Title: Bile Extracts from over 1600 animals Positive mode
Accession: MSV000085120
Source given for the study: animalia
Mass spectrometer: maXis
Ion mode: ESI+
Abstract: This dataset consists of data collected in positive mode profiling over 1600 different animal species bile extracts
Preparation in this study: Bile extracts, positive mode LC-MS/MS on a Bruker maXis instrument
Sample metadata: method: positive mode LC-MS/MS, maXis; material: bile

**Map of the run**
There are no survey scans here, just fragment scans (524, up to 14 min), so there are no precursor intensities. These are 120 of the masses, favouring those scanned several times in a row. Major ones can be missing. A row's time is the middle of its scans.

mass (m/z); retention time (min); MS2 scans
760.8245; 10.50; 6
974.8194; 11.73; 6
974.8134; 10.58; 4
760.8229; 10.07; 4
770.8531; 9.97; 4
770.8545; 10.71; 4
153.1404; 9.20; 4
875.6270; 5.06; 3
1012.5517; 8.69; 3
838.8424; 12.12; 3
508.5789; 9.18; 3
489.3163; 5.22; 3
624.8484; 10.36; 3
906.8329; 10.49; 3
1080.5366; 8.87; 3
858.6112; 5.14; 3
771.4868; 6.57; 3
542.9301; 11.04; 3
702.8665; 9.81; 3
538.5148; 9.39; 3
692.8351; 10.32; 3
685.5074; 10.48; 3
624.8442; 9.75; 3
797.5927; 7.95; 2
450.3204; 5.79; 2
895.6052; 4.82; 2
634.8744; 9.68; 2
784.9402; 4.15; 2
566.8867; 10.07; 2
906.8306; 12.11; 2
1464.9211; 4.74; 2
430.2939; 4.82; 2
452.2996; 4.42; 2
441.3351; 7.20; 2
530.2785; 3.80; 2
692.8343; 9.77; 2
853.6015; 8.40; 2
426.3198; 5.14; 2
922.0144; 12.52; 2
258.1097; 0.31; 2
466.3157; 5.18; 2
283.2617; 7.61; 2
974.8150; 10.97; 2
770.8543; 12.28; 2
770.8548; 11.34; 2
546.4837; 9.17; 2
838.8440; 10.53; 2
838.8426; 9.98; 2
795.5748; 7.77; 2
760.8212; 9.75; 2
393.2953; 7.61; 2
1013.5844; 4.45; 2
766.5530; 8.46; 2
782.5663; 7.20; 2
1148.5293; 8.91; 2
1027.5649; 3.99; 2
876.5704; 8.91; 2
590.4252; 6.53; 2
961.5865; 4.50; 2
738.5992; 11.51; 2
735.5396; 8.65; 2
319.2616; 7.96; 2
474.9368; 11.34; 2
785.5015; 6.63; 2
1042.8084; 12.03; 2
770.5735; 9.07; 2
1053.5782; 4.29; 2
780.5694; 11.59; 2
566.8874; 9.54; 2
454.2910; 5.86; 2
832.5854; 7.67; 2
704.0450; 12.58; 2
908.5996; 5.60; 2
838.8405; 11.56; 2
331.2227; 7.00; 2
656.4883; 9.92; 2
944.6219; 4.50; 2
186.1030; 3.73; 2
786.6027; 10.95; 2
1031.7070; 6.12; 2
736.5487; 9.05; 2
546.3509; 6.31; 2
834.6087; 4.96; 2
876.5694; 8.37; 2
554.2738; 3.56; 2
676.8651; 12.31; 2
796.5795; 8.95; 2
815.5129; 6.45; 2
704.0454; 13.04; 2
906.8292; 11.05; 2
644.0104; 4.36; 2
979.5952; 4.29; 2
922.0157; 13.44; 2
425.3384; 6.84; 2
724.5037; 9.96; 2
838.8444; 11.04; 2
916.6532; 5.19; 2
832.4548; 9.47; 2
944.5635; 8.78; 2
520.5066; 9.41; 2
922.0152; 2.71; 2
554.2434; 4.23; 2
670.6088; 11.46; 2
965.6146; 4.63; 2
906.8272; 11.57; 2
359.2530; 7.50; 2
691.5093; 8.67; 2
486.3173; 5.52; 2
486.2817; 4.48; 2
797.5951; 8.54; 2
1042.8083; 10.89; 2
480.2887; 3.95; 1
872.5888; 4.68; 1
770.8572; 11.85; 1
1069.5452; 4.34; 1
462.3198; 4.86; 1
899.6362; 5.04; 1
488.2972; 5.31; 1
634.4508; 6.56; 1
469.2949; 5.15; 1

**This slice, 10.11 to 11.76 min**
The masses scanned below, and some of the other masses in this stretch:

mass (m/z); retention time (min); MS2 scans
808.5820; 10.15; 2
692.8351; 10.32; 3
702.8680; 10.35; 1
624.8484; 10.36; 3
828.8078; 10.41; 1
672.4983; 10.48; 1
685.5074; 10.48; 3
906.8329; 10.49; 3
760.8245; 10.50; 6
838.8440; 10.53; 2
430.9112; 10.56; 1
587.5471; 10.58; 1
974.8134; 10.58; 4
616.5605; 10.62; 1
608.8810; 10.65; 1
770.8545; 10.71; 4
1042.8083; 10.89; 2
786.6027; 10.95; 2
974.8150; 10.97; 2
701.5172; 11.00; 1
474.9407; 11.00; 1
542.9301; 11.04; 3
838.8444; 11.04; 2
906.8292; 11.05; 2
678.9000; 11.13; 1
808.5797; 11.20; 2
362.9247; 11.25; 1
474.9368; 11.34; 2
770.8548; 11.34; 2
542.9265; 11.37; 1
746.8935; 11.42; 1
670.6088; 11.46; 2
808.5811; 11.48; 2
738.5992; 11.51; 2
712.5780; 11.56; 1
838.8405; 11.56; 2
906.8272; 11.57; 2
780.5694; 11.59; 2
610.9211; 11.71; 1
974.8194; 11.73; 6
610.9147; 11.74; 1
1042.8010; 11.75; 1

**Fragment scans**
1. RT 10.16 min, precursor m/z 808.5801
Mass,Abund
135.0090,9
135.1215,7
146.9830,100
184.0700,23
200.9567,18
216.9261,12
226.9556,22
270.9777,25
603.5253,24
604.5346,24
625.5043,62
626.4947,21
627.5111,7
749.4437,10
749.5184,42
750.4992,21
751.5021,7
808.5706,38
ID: A weak lead: PC O-36:3;O, C44H84NO8P, [M+Na]+. Confidence 0.61.
Annotated peaks:
  m/z 749.5184 C41H75NaO8P+ (C3H9N lost)
  m/z 750.4992 C40H74NNaO8P+ (C4H10 lost)

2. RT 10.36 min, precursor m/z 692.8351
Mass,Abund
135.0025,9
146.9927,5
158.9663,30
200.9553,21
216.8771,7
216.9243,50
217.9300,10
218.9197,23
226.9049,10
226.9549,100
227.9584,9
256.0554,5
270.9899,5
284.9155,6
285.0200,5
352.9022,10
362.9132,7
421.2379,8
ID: Likely inorganic or metal-containing ion. Confidence 0.80.

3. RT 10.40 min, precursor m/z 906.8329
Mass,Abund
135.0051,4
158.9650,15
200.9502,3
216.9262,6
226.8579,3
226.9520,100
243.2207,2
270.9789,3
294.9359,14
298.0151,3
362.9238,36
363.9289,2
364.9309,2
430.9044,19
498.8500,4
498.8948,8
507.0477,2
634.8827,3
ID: Reads as salt cluster ion (C13H13O26Na14+). This scan alone may not settle the call. Confidence 0.84.

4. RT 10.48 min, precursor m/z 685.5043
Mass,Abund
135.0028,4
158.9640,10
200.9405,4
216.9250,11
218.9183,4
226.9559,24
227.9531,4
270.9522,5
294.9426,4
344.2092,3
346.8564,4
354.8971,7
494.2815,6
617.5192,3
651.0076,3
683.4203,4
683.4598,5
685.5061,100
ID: Likely siloxane background ion. This scan alone may not settle the call. Confidence 0.93.

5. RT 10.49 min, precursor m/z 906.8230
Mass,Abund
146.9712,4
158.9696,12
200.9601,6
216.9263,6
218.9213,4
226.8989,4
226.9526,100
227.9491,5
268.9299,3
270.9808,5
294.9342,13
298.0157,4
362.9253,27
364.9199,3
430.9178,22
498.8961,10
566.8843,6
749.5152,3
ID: Likely salt cluster ion. Confidence 0.90.

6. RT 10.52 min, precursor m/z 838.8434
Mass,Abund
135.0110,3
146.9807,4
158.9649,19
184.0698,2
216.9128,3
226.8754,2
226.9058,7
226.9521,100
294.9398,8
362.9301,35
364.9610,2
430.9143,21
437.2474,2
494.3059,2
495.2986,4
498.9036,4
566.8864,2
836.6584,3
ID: Likely salt cluster ion. Confidence 0.89.

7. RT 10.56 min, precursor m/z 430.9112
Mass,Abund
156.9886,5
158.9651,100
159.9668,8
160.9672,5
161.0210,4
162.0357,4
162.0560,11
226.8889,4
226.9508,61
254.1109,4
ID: Likely salt cluster ion. Confidence 0.95.

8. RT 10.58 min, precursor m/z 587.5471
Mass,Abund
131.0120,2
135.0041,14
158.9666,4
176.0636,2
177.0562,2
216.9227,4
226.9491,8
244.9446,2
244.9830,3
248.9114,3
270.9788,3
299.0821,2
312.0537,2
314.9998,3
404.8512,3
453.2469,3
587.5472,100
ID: Likely inorganic or metal-containing ion. This scan alone may not settle the call. Confidence 0.78.

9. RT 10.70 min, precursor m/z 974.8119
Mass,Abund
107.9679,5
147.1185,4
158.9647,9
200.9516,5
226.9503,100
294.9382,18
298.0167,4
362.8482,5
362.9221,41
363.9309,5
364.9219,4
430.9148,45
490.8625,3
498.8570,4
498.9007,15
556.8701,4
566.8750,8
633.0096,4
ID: Likely salt cluster ion. Confidence 0.65.

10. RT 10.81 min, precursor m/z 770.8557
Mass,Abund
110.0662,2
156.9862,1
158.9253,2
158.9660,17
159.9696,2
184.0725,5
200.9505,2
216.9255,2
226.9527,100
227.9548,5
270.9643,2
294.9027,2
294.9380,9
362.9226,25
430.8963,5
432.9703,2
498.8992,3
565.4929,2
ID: Likely salt cluster ion. Confidence 0.90.

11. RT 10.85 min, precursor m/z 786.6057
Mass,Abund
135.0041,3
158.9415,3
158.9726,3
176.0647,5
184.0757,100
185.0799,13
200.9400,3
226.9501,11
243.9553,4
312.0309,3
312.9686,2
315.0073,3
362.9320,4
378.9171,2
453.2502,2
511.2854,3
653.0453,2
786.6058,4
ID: Ion formula probably C44H85NO8P+. This scan alone may not settle the call. Confidence 0.64.
Annotated peaks:
  m/z 184.0757 C12H10NO+
  m/z 786.6058 precursor

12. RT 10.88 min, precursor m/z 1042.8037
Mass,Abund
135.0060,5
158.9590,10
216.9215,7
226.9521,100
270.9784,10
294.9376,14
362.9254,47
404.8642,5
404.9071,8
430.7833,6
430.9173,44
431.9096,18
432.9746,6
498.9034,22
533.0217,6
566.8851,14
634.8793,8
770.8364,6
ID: Likely salt cluster ion. Confidence 0.95.

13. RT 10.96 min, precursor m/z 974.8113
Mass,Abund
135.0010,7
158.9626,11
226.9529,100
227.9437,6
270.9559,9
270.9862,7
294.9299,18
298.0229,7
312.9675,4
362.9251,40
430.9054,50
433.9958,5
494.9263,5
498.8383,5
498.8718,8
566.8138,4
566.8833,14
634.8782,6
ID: Ion formula probably C63H108NO6+. This scan alone may not settle the call. Much of the strong signal is not assigned to this ion.

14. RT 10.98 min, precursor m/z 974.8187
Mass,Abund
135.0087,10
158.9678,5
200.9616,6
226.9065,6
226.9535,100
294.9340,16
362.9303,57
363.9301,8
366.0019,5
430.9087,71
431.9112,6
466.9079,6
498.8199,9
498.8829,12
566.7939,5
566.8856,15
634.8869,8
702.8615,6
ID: Likely salt cluster ion. Confidence 0.65.

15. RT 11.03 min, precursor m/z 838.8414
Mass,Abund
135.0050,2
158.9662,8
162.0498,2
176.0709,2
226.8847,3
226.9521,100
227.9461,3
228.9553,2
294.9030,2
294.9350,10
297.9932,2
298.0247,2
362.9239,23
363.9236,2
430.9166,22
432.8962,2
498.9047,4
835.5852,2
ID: Likely salt cluster ion. Confidence 0.89.

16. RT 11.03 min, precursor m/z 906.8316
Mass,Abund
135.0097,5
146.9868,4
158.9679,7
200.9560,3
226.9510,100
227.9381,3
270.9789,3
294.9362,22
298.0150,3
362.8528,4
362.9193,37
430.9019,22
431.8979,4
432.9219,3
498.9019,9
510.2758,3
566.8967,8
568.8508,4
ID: Likely salt cluster ion. This scan alone may not settle the call. Confidence 0.83.

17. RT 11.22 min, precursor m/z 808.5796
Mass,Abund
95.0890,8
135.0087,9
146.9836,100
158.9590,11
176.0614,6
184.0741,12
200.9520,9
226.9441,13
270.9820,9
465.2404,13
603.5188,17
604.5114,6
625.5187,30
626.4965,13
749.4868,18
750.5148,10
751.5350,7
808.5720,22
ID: A weak lead: PC O-38:6;O, C46H82NO8P, [M+H]+. Confidence 0.59.
Annotated peaks:
  m/z 146.9836 C4H4O4P+
  m/z 184.0741 C5H15NO4P+
  m/z 465.2404 C25H38O6P+
  m/z 750.5148 C42H73NO8P+ (C4H10 lost)
  m/z 751.5350 C43H76O8P+ (C3H7N lost)

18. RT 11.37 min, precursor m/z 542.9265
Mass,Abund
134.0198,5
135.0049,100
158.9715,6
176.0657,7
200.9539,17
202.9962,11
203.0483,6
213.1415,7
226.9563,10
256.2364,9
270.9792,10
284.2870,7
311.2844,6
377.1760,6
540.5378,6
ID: Likely inorganic or metal-containing ion. This scan alone may not settle the call. Confidence 0.71.

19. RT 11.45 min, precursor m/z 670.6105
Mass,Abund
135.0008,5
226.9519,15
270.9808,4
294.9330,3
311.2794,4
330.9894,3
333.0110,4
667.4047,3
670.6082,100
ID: Likely inorganic or metal-containing ion. This scan alone may not settle the call. Confidence 0.76.

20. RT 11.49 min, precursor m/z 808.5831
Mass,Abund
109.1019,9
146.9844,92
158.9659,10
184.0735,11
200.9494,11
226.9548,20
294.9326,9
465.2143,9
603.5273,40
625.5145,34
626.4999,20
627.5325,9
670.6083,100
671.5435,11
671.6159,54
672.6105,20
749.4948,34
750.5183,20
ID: Probably PC 38:5, C46H82NO8P, as [M+H]+. This scan alone may not settle the call. Confidence 0.72.
Annotated peaks:
  m/z 109.1019 C8H13+
  m/z 146.9844 C4H4O4P+
  m/z 184.0735 C5H15NO4P+

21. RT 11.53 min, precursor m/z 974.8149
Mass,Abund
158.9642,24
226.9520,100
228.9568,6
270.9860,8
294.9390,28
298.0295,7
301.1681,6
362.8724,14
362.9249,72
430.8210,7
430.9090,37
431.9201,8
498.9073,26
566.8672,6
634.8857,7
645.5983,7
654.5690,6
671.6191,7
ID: Ion formula probably C63H108NO6+. This scan alone may not settle the call. Much of the strong signal is not assigned to this ion.

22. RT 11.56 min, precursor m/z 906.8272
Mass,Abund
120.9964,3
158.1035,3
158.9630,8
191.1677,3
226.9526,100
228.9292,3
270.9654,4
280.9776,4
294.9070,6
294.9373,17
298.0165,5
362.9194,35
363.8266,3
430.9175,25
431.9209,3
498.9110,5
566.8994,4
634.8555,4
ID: Likely salt cluster ion. This scan alone may not settle the call. Confidence 0.88.

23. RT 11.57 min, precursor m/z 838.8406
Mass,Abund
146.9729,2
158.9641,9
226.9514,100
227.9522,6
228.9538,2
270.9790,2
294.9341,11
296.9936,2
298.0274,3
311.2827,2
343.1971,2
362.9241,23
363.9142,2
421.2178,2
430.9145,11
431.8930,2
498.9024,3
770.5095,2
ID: Likely salt cluster ion. Confidence 0.89.

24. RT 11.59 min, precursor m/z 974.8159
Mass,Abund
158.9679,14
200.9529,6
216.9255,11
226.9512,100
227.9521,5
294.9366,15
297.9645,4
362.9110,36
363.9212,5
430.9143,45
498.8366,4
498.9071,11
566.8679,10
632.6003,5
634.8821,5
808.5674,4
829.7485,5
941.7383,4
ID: Ion formula probably C63H108NO6+. This scan alone may not settle the call. Much of the strong signal is not assigned to this ion.

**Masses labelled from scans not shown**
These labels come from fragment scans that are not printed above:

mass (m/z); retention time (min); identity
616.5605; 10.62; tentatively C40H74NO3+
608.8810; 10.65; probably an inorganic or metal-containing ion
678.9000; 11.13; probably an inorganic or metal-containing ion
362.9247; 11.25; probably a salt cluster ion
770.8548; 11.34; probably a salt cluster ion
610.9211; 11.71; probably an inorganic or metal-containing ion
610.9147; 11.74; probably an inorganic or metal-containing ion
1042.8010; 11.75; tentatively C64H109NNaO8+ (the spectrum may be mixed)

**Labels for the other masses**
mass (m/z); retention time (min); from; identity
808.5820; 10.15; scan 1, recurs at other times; tentatively PC O-36:3;O, C44H84NO8P [M+Na]+ (perhaps background, or a peak's tail)
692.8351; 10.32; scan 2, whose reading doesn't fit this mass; unlabelled
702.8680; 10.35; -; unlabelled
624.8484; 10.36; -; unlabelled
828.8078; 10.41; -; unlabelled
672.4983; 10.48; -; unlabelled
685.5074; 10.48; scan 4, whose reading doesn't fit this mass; unlabelled
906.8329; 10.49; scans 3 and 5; probably a salt cluster ion
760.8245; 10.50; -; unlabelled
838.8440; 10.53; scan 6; probably a salt cluster ion
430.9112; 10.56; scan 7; probably a salt cluster ion
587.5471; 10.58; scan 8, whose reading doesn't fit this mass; unlabelled
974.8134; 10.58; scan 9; probably a salt cluster ion
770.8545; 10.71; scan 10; probably a salt cluster ion
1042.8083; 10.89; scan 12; probably a salt cluster ion
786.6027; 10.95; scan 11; tentatively C44H85NO8P+
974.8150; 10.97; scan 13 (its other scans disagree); tentatively C63H108NO6+ (the spectrum may be mixed)
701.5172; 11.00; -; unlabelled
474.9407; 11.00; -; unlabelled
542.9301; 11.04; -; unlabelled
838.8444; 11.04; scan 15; probably a salt cluster ion
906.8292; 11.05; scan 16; probably a salt cluster ion
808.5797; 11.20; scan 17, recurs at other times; tentatively PC O-38:6;O, C46H82NO8P [M+H]+ (perhaps background, or a peak's tail)
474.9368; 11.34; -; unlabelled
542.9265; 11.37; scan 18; probably an inorganic or metal-containing ion
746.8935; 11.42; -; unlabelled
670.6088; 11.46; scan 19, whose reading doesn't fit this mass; unlabelled
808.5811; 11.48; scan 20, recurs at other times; likely PC 38:5, C46H82NO8P [M+H]+ (perhaps background, or a peak's tail)
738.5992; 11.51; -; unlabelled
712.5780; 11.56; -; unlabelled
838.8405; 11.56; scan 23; probably a salt cluster ion
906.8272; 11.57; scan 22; probably a salt cluster ion
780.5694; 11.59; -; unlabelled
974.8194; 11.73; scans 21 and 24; tentatively C63H108NO6+ (the spectrum may be mixed)